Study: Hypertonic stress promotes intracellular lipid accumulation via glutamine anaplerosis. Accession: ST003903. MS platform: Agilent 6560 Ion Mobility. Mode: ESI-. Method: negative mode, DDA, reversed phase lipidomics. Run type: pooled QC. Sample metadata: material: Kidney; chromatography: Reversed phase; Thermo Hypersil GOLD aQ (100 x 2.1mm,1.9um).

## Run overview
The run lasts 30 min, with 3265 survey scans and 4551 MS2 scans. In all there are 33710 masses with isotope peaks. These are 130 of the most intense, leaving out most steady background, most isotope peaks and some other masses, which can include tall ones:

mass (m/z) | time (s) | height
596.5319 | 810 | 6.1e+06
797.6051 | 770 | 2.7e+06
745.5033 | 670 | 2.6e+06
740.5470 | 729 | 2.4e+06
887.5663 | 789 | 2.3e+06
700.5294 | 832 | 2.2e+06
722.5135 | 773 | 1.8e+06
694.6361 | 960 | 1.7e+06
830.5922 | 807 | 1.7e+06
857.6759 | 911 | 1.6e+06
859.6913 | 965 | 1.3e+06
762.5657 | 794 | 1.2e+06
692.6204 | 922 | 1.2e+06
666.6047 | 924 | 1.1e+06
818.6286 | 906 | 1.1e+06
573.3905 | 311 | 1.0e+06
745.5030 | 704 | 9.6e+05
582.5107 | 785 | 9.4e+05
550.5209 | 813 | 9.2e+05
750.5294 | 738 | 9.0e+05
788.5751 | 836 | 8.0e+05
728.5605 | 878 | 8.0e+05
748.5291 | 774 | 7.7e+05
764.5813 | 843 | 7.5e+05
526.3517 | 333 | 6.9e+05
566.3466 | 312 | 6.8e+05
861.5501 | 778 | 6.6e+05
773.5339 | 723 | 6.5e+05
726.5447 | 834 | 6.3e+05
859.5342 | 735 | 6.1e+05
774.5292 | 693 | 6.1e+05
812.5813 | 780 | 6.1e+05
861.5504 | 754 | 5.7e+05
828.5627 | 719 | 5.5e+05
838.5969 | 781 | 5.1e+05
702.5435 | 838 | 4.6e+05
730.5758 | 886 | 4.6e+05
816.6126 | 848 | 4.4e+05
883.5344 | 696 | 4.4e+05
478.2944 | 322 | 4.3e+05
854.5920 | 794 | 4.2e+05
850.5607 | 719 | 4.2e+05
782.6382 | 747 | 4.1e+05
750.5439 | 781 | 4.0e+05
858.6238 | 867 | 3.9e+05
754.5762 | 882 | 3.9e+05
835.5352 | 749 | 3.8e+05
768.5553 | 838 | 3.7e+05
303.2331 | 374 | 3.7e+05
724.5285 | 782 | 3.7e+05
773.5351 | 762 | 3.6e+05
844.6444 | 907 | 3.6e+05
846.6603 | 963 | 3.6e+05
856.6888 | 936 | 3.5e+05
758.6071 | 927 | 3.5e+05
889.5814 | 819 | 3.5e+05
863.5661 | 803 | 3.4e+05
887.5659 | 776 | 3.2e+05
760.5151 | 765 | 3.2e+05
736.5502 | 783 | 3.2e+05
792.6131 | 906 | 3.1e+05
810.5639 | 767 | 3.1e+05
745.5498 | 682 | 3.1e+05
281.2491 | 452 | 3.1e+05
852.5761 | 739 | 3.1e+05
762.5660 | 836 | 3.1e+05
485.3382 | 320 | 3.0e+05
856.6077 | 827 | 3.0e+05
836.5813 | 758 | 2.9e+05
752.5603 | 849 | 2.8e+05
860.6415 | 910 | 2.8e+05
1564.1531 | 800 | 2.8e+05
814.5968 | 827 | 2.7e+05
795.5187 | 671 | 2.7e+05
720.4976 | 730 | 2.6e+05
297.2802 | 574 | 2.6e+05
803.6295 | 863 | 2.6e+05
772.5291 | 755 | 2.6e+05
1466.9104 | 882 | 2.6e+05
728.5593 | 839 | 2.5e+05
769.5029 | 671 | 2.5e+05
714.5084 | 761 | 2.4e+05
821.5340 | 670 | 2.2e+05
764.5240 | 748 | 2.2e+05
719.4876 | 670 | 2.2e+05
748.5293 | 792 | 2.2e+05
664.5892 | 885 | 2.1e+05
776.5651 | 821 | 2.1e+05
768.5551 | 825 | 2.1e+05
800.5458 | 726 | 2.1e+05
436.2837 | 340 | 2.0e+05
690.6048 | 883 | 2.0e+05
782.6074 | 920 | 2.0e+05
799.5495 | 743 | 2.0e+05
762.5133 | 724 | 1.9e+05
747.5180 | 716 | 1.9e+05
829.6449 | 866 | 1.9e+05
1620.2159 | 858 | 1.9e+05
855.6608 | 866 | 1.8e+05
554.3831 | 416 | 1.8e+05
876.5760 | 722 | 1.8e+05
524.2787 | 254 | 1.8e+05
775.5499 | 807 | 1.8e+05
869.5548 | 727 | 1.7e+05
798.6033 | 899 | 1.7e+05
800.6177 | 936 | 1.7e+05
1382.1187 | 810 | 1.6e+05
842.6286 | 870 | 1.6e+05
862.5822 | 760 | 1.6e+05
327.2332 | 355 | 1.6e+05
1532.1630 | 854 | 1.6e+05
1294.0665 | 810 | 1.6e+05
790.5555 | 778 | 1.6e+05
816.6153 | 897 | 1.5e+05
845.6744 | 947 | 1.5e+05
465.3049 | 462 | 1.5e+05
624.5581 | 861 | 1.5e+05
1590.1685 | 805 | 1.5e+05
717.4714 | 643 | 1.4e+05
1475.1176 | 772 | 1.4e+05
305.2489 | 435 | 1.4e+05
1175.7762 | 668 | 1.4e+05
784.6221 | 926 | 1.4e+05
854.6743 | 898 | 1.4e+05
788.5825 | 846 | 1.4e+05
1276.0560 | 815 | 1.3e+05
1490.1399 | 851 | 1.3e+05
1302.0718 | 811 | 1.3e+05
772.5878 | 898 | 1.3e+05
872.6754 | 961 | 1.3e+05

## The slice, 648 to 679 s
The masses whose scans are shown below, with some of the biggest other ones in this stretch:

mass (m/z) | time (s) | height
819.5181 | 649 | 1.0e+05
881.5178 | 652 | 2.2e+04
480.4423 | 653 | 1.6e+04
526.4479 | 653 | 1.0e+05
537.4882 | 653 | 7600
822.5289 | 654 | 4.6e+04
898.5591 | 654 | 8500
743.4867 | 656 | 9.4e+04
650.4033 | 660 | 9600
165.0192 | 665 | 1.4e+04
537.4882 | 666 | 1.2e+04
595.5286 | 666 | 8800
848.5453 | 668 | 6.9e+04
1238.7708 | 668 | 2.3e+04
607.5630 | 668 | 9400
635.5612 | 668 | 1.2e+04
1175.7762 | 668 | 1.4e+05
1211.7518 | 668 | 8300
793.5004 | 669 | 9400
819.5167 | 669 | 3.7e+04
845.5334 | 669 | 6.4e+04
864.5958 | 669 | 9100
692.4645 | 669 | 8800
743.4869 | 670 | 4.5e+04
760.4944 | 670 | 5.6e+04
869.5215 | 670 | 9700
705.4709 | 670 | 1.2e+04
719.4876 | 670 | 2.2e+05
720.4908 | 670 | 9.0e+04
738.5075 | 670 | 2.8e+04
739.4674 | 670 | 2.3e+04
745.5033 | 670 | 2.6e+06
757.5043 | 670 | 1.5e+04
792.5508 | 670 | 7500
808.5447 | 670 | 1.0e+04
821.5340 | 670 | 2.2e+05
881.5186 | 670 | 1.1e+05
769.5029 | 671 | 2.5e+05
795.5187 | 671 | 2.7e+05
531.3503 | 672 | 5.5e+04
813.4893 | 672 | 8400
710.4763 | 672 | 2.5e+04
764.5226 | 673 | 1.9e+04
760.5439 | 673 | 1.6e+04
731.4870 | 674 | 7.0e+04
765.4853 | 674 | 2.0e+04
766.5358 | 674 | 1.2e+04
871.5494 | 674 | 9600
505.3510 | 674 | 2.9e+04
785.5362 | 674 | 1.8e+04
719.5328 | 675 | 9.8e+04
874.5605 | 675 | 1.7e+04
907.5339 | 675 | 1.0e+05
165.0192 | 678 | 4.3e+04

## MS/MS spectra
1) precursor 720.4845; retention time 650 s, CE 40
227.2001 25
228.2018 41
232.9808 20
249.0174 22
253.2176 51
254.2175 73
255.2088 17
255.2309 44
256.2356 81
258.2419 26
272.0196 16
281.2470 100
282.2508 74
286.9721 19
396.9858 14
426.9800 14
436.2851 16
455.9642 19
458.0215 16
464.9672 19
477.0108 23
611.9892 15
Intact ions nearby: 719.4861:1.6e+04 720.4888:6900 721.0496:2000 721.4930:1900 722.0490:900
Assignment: Tentative composition C37H71NO10P-.

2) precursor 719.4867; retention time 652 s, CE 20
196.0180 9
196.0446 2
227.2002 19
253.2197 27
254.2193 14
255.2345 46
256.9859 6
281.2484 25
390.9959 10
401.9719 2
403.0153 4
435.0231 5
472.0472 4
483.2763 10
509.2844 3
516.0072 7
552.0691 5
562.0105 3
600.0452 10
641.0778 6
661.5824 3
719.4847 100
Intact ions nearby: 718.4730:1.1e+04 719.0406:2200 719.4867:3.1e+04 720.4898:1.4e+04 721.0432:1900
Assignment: Tentative composition C38H72O10P-. The call may need more than this one scan.

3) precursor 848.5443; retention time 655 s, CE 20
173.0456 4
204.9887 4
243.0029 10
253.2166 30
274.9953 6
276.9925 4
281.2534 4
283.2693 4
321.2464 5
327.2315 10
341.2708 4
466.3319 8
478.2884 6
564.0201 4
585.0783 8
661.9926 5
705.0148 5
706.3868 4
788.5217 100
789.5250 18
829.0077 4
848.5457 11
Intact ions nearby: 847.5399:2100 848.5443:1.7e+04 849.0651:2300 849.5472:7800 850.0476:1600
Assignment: Level 3: PC 16:1_22:6 | C46H78NO8P | [M+HCOO]-.
Peak formulas, by exact mass: 173.0456: C7H9O5-; 253.2166: C16H29O2-; 274.9953: C9H8O8P-; 327.2315: C22H31O2-; 466.3319: C30H44NO3-; 788.5217: C45H75NO8P- (C2H4O2 lost); 848.5457: C47H79NO10P- (precursor)

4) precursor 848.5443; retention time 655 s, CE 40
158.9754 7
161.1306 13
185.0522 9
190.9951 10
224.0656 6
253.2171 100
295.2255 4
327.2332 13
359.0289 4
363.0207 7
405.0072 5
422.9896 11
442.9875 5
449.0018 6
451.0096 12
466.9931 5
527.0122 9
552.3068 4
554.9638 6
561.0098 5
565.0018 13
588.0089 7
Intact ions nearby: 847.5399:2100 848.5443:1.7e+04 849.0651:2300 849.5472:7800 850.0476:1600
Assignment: Probably PC 38:7, C46H78NO8P, as [M+HCOO]-. Estimated probability 0.75.
Peak formulas, by exact mass: 190.9951: C2H8O8P-; 253.2171: C16H29O2-; 552.3068: C29H47NO7P-

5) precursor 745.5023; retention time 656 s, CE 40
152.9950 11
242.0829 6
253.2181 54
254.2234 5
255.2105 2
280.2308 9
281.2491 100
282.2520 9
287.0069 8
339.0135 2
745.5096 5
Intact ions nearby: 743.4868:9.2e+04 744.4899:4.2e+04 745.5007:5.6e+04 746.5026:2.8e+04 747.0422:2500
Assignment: The fragments point to phosphatidylglycerol (or its isomer BMP): PG 16:1_18:1, C40H75O10P, [M-H]-.
Peak formulas, by exact mass: 152.9950: C3H6O5P-

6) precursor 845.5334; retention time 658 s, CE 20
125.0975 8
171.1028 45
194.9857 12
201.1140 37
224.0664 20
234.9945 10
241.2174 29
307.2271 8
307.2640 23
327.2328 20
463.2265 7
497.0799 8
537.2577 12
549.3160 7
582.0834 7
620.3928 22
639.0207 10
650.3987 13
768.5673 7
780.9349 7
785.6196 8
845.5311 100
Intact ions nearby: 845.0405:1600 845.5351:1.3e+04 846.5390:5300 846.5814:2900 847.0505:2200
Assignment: Tentative composition C48H78O10P-.

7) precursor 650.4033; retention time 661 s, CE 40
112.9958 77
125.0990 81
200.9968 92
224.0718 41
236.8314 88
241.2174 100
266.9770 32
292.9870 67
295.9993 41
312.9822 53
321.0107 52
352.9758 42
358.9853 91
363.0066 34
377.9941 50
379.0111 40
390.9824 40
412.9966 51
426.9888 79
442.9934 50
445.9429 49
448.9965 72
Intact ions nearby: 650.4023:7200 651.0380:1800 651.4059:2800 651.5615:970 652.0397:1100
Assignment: Tentative composition C32H61NO10P-. Much of the strong signal is not assigned to this ion.

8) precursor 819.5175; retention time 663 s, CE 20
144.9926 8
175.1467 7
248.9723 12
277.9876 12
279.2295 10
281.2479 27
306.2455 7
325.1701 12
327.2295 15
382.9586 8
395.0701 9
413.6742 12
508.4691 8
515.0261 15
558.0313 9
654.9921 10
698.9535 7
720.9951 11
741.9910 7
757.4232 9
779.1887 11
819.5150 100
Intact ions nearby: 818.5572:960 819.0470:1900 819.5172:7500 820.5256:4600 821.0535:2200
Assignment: Tentative composition C46H76O10P-.

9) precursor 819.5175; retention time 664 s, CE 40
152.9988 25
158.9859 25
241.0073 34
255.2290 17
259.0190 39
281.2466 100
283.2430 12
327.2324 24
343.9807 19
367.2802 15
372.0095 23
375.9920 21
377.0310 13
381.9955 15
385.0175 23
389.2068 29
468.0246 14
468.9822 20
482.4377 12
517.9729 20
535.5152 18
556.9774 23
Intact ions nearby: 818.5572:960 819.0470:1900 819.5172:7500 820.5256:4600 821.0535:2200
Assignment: Tentative composition C46H76O10P-.

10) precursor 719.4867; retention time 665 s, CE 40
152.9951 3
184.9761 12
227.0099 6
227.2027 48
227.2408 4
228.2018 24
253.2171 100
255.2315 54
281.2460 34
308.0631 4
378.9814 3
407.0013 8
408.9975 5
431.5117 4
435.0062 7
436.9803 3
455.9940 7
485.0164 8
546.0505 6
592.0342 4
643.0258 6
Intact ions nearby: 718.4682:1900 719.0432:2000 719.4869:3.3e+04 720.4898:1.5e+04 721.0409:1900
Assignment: The fragments point to phosphatidylglycerol (or its isomer BMP): PG 16:0_16:1, C38H73O10P, [M-H]-. Chain lengths come from the fragments; sn-positions and double-bond positions are open.
Peak formulas, by exact mass: 227.0099: C9H8O5P-; 253.2171: C16H29O2-; 255.2315: C16H31O2-

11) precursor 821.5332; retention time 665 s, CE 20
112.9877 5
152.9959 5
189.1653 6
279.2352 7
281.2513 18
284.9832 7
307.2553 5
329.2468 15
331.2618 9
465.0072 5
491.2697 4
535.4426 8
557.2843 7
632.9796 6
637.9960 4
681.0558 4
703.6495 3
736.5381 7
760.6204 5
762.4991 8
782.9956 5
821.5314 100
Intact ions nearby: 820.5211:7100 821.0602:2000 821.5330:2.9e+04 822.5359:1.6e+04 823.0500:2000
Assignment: Tentative composition C46H78O10P-.

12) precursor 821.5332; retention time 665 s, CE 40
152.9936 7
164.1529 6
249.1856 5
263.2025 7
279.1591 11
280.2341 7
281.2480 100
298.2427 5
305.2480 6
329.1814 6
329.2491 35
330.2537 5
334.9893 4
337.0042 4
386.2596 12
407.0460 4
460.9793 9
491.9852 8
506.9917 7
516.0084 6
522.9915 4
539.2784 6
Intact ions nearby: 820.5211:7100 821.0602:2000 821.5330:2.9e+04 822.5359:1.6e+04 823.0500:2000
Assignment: C46H78O10P-; most likely C46H79O10P as [M-H]-. No structure assigned. Estimated probability 0.95. Likely class: Glycerophospholipids.
Peak formulas, by exact mass: 249.1856: C16H25O2-; 279.1591: C16H23O4-; 281.2480: C18H33O2-; 305.2480: C20H33O2-; 386.2596: C28H34O-•

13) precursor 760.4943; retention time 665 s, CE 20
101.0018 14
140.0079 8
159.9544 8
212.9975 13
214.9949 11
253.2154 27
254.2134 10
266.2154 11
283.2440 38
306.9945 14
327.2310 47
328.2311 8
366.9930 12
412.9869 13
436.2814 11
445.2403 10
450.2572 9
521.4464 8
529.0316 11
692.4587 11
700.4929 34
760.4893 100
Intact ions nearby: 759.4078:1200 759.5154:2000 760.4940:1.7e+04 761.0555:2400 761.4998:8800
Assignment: Tentative composition C43H71NO8P-.

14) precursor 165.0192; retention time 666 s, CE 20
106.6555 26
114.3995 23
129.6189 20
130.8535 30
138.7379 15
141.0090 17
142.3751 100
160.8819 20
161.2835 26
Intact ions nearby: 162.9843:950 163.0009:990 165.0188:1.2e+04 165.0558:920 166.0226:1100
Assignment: The ion is C8H5O4-. Much of the strong signal is not assigned to this ion.

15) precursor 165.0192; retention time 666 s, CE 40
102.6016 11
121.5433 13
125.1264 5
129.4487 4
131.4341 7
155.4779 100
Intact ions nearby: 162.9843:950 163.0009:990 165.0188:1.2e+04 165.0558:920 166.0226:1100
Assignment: The ion is C8H5O4-. A better scan would help confirm this. Much of the strong signal is not assigned to this ion.

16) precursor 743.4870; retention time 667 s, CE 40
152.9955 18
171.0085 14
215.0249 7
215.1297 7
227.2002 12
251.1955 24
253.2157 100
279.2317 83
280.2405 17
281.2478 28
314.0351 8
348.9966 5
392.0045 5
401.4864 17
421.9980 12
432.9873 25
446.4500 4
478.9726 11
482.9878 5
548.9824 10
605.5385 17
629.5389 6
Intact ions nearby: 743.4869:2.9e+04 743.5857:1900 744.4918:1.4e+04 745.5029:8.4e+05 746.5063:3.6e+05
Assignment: Lipid: PG 16:1_18:2 (C40H73O10P, [M-H]-). Double-bond positions are not determined.
Peak formulas, by exact mass: 152.9955: C3H6O5P-; 227.2002: C14H27O2-; 253.2157: C16H29O2-; 279.2317: C18H31O2-; 281.2478: C18H33O2-

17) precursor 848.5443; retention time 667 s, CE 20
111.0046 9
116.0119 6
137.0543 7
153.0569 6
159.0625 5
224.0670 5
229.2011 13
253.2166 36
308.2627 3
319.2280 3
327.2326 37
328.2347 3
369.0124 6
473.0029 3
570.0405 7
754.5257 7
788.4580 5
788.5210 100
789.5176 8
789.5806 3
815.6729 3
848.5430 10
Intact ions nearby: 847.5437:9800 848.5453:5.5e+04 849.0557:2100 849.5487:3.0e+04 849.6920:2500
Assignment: Lipid: PC 16:1_22:6 (C46H78NO8P, [M+HCOO]-). Chain lengths come from the fragments; sn-positions and double-bond positions are open.
Peak formulas, by exact mass: 253.2166: C16H29O2-; 327.2326: C22H31O2-; 788.5210: C45H75NO8P- (C2H4O2 lost); 848.5430: C47H79NO10P- (precursor)

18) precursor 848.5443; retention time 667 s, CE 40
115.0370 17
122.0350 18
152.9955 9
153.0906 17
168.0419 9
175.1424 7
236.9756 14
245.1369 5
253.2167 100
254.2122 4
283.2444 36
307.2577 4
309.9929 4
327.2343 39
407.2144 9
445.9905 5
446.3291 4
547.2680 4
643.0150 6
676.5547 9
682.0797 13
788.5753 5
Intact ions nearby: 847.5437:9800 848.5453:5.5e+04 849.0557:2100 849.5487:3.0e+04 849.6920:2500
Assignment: Tentative composition C47H79NO10P-. The call may need more than this one scan.

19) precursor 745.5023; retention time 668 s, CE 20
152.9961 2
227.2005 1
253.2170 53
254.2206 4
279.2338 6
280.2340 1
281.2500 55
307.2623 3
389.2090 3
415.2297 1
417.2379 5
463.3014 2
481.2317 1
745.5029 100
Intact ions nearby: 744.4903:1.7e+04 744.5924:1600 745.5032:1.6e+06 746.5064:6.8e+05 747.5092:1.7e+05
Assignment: Lipid PG 34:2 (C40H75O10P, [M-H]-), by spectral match. Compound class: phosphatidylglycerol (or its isomer BMP).
Peak formulas, by exact mass: 152.9961: C3H6O5P-; 253.2170: C16H29O2-; 745.5029: C40H74O10P- (precursor)

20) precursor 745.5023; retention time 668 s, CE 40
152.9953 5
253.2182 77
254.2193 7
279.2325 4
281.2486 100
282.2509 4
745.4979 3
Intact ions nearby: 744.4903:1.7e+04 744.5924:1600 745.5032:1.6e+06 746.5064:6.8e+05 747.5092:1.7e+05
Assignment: PG 16:1_18:1, C40H75O10P, [M-H]-; phosphatidylglycerol (or its isomer BMP) by its class-specific fragments. Chain lengths come from the fragments; sn-positions and double-bond positions are open.
Peak formulas, by exact mass: 152.9953: C3H6O5P-; 281.2486: C18H33O2-; 745.4979: C40H74O10P- (precursor)

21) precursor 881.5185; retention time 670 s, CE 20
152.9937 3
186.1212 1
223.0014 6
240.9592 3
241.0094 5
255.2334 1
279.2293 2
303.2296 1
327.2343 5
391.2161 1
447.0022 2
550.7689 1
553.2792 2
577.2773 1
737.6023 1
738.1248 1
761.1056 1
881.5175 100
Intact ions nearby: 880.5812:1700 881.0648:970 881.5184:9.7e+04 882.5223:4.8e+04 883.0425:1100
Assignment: The ion is C47H78O13P-. A better scan would help confirm this.

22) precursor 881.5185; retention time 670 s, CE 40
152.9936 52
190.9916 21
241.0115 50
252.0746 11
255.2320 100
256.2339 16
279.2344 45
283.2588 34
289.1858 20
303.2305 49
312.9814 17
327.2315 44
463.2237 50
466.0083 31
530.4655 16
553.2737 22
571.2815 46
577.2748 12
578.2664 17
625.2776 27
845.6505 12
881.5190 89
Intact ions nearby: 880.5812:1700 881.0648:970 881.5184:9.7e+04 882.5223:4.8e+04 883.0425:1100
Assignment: Fragments are those of a phosphatidylinositol. Mass fits PI 16:0_22:6, C47H79O13P, as [M-H]-.
Peak formulas, by exact mass: 241.0115: C6H10O8P-; 255.2320: C16H31O2-; 327.2315: C22H31O2-; 463.2237: C25H36O6P-; 577.2748: C27H46O11P-; 625.2776: C31H46O11P-; 881.5190: C47H78O13P- (precursor)

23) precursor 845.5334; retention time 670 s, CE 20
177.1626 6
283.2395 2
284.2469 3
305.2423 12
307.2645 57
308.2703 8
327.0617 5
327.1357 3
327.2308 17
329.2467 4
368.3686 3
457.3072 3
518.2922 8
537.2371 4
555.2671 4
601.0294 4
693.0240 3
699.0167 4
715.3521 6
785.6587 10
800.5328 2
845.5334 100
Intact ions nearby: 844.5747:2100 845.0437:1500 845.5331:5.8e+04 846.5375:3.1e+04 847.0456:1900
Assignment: The ion is C48H78O10P-. A better scan would help confirm this.

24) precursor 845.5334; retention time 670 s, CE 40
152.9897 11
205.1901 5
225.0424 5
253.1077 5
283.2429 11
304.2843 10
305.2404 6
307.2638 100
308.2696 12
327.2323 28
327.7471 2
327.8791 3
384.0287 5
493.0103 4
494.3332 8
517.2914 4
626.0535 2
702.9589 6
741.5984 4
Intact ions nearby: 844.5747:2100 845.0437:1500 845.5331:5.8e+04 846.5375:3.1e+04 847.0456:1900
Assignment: The ion is C48H78O10P-. Estimated probability 1.00. Likely class: Glycerophospholipids.
Peak formulas, by exact mass: 253.1077: C13H17O5-; 283.2429: C21H31-; 307.2638: C20H35O2-; 327.2323: C22H31O2-

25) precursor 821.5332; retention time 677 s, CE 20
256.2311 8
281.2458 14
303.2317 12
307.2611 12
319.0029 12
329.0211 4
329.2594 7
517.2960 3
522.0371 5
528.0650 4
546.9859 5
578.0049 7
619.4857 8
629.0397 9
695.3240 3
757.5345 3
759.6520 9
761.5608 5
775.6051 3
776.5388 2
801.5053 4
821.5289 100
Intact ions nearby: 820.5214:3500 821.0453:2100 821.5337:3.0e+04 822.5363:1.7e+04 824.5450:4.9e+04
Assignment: Tentative composition C46H78O10P-. This ion alone may not settle the call.

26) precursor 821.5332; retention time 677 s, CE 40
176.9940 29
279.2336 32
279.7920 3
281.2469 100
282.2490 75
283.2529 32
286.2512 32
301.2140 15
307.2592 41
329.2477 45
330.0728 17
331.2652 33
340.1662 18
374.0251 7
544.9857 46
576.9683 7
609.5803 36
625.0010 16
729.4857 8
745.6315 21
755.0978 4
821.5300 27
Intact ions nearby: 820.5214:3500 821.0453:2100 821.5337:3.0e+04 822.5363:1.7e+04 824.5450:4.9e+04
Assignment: Tentative composition C46H78O10P-. This ion alone may not settle the call.

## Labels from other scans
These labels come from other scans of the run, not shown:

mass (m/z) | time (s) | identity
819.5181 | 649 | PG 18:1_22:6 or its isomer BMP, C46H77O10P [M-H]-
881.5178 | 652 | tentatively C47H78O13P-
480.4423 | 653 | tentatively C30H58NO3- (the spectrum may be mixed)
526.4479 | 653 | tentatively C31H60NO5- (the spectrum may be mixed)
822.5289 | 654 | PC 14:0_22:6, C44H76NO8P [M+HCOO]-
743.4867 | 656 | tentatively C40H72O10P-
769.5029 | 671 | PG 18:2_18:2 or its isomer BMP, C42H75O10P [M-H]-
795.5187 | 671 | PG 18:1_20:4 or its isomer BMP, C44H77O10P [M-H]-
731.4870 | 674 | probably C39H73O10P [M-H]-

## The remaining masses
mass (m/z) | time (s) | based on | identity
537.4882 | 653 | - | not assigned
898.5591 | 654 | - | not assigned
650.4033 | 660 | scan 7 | tentatively C32H61NO10P- (the spectrum may be mixed)
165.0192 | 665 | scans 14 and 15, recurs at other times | probably C8H5O4- (the spectrum may be mixed) (perhaps background, or a peak's tail)
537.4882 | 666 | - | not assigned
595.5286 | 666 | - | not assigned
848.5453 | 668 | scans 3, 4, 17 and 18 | PC 16:1_22:6, C46H78NO8P [M+HCOO]-
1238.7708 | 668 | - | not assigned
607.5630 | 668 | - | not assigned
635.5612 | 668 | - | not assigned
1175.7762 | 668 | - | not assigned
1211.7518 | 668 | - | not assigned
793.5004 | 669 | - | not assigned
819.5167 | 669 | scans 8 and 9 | tentatively C46H76O10P-
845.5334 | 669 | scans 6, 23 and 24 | tentatively C48H78O10P-
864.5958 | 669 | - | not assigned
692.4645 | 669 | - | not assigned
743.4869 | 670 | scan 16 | PG 16:1_18:2 or its isomer BMP, C40H73O10P [M-H]-
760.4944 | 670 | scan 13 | tentatively C43H71NO8P-
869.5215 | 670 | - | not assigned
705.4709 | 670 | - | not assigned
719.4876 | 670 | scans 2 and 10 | PG 16:0_16:1 or its isomer BMP, C38H73O10P [M-H]-
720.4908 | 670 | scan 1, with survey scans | probably an isotope peak of 719.4876, and not the ion that its scan alone suggests
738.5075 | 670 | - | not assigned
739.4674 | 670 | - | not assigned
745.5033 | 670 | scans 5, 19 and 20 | PG 16:1_18:1 or its isomer BMP, C40H75O10P [M-H]-
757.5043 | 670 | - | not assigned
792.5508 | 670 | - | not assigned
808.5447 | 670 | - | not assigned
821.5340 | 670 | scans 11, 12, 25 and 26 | probably C46H79O10P [M-H]-
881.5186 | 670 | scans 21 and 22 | PI 16:0_22:6, C47H79O13P [M-H]-
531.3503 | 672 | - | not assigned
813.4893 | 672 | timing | probably [M-H+HCOONa]- of the molecule that gives 745.5033 (PG 16:1_18:1 or its isomer BMP)
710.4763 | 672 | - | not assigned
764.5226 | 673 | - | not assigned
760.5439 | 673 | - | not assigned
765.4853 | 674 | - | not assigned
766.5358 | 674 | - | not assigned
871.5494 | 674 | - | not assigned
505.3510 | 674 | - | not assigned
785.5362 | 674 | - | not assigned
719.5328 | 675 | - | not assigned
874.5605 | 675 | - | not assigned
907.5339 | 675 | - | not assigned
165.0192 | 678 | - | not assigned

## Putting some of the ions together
- At 670 s, 2 masses probably come from one molecule, PG 16:1_18:1 or its isomer BMP (C40H75O10P): 745.5033 [M-H]- and 813.4893 [M-H+HCOONa]-.